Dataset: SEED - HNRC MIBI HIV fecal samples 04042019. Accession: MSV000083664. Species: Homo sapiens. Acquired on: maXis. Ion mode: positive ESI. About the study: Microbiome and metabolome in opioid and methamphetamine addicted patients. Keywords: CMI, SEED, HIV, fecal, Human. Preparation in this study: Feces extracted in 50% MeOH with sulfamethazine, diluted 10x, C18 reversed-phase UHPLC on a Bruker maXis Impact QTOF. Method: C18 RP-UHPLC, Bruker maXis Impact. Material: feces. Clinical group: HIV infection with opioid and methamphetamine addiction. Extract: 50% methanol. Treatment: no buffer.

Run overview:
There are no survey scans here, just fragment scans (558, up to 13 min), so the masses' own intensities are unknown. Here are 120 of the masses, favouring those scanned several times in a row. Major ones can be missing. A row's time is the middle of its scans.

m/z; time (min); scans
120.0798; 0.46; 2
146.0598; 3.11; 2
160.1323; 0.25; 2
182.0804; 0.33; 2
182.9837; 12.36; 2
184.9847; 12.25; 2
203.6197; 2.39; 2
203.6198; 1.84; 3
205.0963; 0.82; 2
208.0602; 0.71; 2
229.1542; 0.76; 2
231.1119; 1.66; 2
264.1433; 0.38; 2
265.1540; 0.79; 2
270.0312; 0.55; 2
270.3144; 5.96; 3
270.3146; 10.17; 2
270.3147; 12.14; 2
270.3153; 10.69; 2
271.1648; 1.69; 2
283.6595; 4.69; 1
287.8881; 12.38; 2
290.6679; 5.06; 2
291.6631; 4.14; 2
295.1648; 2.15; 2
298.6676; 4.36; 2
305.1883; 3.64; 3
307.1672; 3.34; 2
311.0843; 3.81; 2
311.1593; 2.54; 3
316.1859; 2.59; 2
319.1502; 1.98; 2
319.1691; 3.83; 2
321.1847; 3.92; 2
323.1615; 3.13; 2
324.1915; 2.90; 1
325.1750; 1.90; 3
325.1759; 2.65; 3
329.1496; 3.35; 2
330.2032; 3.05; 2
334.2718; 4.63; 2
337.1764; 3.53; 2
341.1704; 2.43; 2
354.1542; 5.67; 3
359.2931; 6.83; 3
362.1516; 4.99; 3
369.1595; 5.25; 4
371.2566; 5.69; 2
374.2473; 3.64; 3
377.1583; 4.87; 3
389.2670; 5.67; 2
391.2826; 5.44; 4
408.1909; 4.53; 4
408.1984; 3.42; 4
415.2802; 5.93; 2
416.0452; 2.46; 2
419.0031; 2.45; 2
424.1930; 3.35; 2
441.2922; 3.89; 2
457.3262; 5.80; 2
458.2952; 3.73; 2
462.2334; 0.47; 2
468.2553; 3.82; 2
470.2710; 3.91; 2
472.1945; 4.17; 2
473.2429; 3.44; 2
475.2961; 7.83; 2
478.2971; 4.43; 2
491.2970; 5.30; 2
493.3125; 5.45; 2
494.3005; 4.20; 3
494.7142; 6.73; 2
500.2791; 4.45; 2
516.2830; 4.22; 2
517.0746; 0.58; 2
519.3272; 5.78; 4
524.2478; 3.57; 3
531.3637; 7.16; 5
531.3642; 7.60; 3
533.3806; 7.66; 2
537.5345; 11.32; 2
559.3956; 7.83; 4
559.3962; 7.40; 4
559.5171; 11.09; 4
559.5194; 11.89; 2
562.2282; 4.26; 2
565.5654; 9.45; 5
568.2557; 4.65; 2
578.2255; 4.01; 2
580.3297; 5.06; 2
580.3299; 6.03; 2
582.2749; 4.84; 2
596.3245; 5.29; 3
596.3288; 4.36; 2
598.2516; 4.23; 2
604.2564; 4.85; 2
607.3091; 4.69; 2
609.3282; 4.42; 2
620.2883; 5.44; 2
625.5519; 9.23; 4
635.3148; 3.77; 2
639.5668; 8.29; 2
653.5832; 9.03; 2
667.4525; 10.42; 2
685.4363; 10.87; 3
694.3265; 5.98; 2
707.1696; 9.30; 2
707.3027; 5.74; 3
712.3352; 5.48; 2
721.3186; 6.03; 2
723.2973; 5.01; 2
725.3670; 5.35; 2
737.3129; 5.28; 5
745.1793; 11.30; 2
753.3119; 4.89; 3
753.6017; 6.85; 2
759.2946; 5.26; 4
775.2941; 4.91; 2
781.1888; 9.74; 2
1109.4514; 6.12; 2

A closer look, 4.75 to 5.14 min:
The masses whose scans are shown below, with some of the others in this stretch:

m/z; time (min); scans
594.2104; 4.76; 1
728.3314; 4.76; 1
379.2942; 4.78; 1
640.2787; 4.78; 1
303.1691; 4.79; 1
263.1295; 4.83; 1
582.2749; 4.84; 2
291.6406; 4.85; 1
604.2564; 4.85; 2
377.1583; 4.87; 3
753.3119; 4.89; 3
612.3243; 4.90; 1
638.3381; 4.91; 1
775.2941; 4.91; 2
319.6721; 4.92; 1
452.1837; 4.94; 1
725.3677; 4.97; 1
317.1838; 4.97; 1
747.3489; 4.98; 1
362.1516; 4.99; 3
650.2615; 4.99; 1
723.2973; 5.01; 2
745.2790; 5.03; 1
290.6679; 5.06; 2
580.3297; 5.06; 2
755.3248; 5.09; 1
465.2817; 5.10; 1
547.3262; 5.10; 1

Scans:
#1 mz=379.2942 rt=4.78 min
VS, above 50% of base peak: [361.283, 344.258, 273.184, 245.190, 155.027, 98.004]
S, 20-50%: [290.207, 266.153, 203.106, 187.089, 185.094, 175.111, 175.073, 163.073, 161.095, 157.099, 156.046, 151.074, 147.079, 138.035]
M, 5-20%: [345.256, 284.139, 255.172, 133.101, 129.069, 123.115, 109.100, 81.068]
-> Precursor loses H2O to 361.283. Ion formula probably C22H39N2O3+. This scan alone may not settle the call.

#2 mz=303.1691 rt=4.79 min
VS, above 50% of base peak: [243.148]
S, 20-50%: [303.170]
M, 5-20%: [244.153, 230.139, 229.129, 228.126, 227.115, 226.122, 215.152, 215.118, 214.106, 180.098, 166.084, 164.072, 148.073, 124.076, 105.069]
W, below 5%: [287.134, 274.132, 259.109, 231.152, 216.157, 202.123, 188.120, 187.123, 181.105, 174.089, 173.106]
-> Precursor loses C2H4O2 to 243.148. Small ions: 124.076 C7H10NO+, 105.069 C8H9+.

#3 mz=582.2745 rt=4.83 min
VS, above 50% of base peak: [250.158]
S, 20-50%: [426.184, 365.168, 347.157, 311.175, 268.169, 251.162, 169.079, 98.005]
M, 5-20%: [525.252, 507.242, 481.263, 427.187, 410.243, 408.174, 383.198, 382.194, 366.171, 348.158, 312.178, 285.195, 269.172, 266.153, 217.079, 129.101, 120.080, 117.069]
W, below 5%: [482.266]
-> Peaks explained: 426.184 C28H28NOS+, 169.079 C8H13N2S+, 98.005 C4H4NS+. [M+H]+ of C30H39N5O5S; best candidate, uncertain: CNC(=O)NC(C(=O)NC(Cc1ccccc1)CC(O)C(Cc1ccccc1)NC(=O)OCc1cncs1)C(C)C. Likely class: Carboxylic acids and derivatives.
Candidates for C30H39N5O5S [M+H]+, with the chance of each:
  CNC(=O)NC(C(=O)NC(Cc1ccccc1)CC(O)C(Cc1ccccc1)NC(=O)OCc1cncs1)C(C)C: 0.65
  not listed: 0.35

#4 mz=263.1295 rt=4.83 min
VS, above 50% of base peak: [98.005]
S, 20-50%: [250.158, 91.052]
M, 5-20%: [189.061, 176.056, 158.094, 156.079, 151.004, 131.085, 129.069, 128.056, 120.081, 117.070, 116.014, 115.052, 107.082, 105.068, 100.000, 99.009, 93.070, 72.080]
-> Precursor loses C6H10O4 to 117.070. Small ions: 156.079 C11H10N+, 131.085 C10H11+, 129.069 C10H9+, 120.081 C8H10N+, 72.080 C4H10N+. Commonly read as 120.081 (phenylalanine immonium), though other structures fit.

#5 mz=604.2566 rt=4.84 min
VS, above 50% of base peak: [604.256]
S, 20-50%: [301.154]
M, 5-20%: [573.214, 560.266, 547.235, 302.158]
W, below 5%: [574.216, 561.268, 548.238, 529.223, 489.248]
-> Elutes with scan 3, and the two masses fit one molecule, C30H39N5O5S, as [M+H]+ there and [M+Na]+ here. Without that clue: Precursor loses CH5N to 573.214, CO2 to 560.266. Candidate ion formulas, none certain: C31H44NO7P2+ 0.25.

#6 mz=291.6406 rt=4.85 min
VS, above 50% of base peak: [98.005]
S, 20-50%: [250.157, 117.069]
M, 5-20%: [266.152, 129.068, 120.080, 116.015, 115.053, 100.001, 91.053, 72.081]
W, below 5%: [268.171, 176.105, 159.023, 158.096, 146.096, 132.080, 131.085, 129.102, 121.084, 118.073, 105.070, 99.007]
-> Small ions: 72.081 C4H10N+.

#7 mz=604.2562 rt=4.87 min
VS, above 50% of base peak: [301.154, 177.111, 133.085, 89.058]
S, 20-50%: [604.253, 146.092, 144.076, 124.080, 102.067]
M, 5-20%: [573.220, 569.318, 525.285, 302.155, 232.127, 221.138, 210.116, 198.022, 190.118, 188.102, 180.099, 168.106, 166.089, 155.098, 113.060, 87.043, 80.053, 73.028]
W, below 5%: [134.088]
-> Comes out with scan 3, and together they fit one molecule, C30H39N5O5S, as [M+H]+ there and [M+Na]+ here. [M+Na]+ of C30H39N5O5S; best candidate, uncertain: CNC(=O)NC(C(=O)NC(Cc1ccccc1)CC(O)C(Cc1ccccc1)NC(=O)OCc1cncs1)C(C)C. Likely class: Carboxylic acids and derivatives. Another ion of the same compound would help confirm this.

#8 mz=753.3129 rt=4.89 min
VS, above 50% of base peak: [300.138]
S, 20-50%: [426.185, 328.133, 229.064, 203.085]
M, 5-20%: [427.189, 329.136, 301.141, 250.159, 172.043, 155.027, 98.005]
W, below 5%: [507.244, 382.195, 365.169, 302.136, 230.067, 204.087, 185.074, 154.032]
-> Assigned ions: 250.159 C15H24NS+, 203.085 C16H11+, 155.027 C6H7N2OS+, 98.005 C4H4NS+. [M+H]+ of C37H48N6O7S2; best candidate, uncertain: CC(C)C(NC(=O)N(C)Cc1csc(C(C)(O)CO)n1)C(=O)NC(Cc1ccccc1)CC(O)C(Cc1ccccc1)NC(=O)OCc1cncs1. Likely class: Carboxylic acids and derivatives.
Candidates for C37H48N6O7S2 [M+H]+, with the chance of each:
  CC(C)C(NC(=O)N(C)Cc1csc(C(C)(O)CO)n1)C(=O)NC(Cc1ccccc1)CC(O)C(Cc1ccccc1)NC(=O)OCc1cncs1: 0.63
  CC(C)C(NC(=O)N(C)Cc1csc(C(C)(C)OO)n1)C(=O)NC(Cc1ccccc1)CC(O)C(Cc1ccccc1)NC(=O)OCc1cncs1: 0.08
  not listed: 0.29

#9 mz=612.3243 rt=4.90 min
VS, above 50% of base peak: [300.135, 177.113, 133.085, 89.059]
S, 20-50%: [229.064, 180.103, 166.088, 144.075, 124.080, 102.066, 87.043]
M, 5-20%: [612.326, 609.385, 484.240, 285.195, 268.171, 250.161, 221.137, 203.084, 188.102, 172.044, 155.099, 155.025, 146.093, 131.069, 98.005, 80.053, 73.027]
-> Small ions: 89.059 C4H9O2+, 87.043 C4H7O2+, 73.027 C3H5O2+. Commonly read as 89.059 (polyethylene glycol unit), though other structures fit.

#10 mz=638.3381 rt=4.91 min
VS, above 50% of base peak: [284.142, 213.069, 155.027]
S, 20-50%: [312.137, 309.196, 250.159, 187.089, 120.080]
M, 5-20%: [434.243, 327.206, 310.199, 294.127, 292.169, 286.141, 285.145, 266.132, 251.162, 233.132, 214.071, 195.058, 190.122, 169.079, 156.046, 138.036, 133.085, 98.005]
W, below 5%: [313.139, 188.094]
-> C34H48N5O5S+; most likely C34H47N5O5S as [M+H]+. No structure assigned. Likely class: Carboxylic acids and derivatives.
Candidates for C34H47N5O5S [M+H]+, with the chance of each:
  CC(=O)NC(Cc1ccccc1)C(O)CC(Cc1ccccc1)NC(=O)C(NC(=O)N(C)Cc1csc(C(C)(C)O)n1)C(C)C (in silico): 0.12
  CC(=O)NC(Cc1ccccc1)CC(O)C(Cc1ccccc1)NC(=O)C(NC(=O)N(C)Cc1csc(C(C)(C)O)n1)C(C)C (in silico): 0.04
  not listed: 0.84

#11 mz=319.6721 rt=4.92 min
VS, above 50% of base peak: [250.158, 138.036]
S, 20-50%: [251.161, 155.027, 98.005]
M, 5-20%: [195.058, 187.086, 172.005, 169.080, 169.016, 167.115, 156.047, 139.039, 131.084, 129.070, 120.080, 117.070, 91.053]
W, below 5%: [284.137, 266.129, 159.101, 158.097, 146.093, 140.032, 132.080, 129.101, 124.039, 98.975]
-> Small ions: 117.070 C9H9+.

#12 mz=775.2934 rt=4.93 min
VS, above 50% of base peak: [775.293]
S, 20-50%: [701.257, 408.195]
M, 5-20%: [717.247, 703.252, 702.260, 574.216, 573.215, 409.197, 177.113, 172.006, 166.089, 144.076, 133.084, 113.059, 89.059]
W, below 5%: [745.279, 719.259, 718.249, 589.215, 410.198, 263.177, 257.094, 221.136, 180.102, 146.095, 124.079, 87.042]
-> Elutes with scan 8, and the two masses fit one molecule, C37H48N6O7S2, as [M+H]+ there and [M+Na]+ here. From this scan alone: Small ions: 146.095 C10H12N+, 89.059 C4H9O2+, 87.042 C4H7O2+.

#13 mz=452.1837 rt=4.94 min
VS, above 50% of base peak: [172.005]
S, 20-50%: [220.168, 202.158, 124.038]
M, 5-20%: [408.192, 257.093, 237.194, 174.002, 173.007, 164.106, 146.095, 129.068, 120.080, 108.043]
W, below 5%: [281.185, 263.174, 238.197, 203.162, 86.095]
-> Ion formula probably C21H30N3O6S+. Likely class: Benzene and substituted derivatives.

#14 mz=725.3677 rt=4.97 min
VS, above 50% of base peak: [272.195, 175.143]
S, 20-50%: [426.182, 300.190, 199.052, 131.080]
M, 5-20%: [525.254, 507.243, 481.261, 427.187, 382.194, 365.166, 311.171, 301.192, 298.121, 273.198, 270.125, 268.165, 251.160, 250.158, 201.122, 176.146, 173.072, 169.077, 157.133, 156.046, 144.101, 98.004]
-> Small ions: 157.133 C8H17N2O+, 131.080 C5H11N2O2+.

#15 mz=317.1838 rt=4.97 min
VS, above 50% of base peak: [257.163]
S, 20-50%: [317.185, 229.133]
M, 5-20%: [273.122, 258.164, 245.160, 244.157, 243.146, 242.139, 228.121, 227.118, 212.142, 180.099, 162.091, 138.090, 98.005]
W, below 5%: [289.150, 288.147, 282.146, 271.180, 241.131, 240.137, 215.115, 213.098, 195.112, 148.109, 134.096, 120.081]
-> Assigned ions: 257.163 C16H21N2O+, 229.133 C14H17N2O+. C18H25N2O3+; most likely C18H24N2O3 as [M+H]+. No structure assigned.

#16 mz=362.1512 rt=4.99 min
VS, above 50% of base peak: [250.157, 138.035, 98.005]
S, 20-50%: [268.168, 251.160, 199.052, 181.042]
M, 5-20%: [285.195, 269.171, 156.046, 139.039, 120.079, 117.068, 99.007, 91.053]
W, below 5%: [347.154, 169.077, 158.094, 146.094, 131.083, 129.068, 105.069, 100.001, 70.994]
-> Small ions: 120.079 C8H10N+, 117.068 C9H9+, 91.053 C7H7+.

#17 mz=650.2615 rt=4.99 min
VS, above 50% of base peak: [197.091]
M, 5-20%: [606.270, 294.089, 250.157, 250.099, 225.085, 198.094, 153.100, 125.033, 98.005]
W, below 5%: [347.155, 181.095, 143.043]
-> C33H40N5O7S+; most likely C33H39N5O7S as [M+H]+. No structure assigned.

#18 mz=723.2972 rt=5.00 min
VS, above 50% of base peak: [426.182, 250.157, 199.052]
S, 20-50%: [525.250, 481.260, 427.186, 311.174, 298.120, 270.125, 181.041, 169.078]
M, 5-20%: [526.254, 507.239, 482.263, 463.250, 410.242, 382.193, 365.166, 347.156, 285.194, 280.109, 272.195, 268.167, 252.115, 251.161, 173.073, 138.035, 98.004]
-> C36H47N6O6S2+; most likely C36H46N6O6S2 as [M+H]+. No structure assigned. Likely class: Carboxylic acids and derivatives.
Candidates for C36H46N6O6S2 [M+H]+, with the chance of each:
  CC(C)c1nc(CN(O)C(=O)NC(C(=O)NC(Cc2ccccc2)CC(O)C(Cc2ccccc2)NC(=O)OCc2cncs2)C(C)C)cs1: 0.22
  CC(C)C(NC(=O)NCc1csc(C(C)(C)O)n1)C(=O)NC(Cc1ccccc1)CC(O)C(Cc1ccccc1)NC(=O)OCc1cncs1 (in silico): 0.14
  not listed: 0.64

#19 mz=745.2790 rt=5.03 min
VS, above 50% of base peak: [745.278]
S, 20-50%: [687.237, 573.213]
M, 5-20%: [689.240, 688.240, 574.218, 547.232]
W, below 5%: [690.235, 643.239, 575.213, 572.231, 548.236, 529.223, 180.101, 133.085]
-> Comes out with scan 18, and together they fit one molecule, C36H46N6O6S2, as [M+H]+ there and [M+Na]+ here. That would make the ion C36H46N6NaO6S2+.

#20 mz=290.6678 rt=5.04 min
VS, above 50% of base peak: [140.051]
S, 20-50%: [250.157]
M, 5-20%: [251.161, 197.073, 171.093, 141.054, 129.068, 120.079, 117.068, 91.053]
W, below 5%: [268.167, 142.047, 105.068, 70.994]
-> No confident match or formula.

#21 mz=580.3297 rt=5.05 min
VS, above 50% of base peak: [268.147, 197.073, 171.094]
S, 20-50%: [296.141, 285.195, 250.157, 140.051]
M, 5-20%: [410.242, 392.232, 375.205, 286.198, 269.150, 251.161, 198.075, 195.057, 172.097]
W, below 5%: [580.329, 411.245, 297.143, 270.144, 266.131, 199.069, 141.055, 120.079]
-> Tentatively CC(C)c1nc(CN(C)C(=O)NC(C(=O)NC(Cc2ccccc2)CC(O)C(N)Cc2ccccc2)C(C)C)cs1 or a related isomer (C32H45N5O3S, [M+H]+). Likely class: Carboxylic acids and derivatives.
Candidates for C32H45N5O3S [M+H]+, with the chance of each:
  CC(C)c1nc(CN(C)C(=O)NC(C(=O)NC(Cc2ccccc2)CC(O)C(N)Cc2ccccc2)C(C)C)cs1: 0.48
  not listed: 0.52

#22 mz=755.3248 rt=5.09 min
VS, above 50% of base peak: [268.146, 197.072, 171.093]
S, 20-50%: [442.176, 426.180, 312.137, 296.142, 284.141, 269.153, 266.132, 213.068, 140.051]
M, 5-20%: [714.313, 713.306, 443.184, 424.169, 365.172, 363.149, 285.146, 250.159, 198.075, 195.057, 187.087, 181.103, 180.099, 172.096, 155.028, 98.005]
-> Peaks explained: 713.306 C35H49N6O6S2+, 197.072 C9H13N2OS+, 195.057 C9H11N2OS+, 180.099 C10H14NO2+, 171.093 C8H15N2S+, 140.051 C7H10NS+. Ion formula probably C37H51N6O7S2+.

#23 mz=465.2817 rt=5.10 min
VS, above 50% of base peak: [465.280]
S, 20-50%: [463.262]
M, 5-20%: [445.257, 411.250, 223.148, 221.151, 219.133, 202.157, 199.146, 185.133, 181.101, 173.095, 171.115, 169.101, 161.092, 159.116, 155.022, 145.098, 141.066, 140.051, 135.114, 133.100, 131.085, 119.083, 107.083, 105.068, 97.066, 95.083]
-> Precursor loses 3 H2O to 411.250. Peaks explained: 181.101 C14H13+, 171.115 C13H15+, 169.101 C13H13+, 159.116 C12H15+. Ion formula probably C26H41O7+.

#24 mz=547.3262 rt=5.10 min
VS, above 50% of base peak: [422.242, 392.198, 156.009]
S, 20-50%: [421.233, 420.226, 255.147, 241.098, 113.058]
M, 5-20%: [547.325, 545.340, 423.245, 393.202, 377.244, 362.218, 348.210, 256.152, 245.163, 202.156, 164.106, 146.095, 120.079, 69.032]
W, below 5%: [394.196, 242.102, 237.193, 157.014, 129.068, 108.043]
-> Ion formula probably C32H43N4O4+. Likely class: Tetrapyrroles and derivatives. This scan alone may not settle the call.

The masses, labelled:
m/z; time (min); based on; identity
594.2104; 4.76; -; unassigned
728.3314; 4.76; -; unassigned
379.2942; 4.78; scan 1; tentatively C22H39N2O3+
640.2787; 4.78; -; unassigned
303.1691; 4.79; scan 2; unassigned
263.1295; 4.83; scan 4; unassigned
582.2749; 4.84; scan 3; tentatively CNC(=O)NC(C(=O)NC(Cc1ccccc1)CC(O)C(Cc1ccccc1)NC(=O)OCc1cncs1)C(C)C, C30H39N5O5S [M+H]+
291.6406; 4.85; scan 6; unassigned
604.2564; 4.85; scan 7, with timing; probably [M+Na]+ of the molecule that gives 582.2749 (C30H39N5O5S)
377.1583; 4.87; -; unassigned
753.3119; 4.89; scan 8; tentatively CC(C)C(NC(=O)N(C)Cc1csc(C(C)(O)CO)n1)C(=O)NC(Cc1ccccc1)CC(O)C(Cc1ccccc1)NC(=O)OCc1cncs1, C37H48N6O7S2 [M+H]+
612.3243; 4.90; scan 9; unassigned
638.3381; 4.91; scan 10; probably C34H47N5O5S [M+H]+
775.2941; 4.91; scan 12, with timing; probably [M+Na]+ of the molecule that gives 753.3119 (C37H48N6O7S2)
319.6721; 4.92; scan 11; unassigned
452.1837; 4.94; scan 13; tentatively C21H30N3O6S+
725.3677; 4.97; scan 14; unassigned
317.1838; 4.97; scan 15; probably C18H24N2O3 [M+H]+
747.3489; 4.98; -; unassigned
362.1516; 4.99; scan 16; unassigned
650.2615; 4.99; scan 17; probably C33H39N5O7S [M+H]+
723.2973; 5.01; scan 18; probably C36H46N6O6S2 [M+H]+
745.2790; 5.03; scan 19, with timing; probably [M+Na]+ of the molecule that gives 723.2973 (C36H46N6O6S2)
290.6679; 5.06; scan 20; unassigned
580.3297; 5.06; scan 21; tentatively CC(C)c1nc(CN(C)C(=O)NC(C(=O)NC(Cc2ccccc2)CC(O)C(N)Cc2ccccc2)C(C)C)cs1 or an isomer, C32H45N5O3S [M+H]+
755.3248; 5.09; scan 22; tentatively C37H51N6O7S2+
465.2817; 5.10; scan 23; tentatively C26H41O7+
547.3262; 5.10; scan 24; tentatively C32H43N4O4+

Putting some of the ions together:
- At 4.84 min, 2 masses probably come from one molecule, tentatively CNC(=O)NC(C(=O)NC(Cc1ccccc1)CC(O)C(Cc1ccccc1)NC(=O)OCc1cncs1)C(C)C (C30H39N5O5S): 582.2749 [M+H]+ and 604.2564 [M+Na]+.
- At 4.89 min, 2 masses probably come from one molecule, tentatively CC(C)C(NC(=O)N(C)Cc1csc(C(C)(O)CO)n1)C(=O)NC(Cc1ccccc1)CC(O)C(Cc1ccccc1)NC(=O)OCc1cncs1 (C37H48N6O7S2): 753.3119 [M+H]+ and 775.2941 [M+Na]+.
- At 5.01 min, 2 masses probably come from one molecule, C36H46N6O6S2: 723.2973 [M+H]+ and 745.2790 [M+Na]+.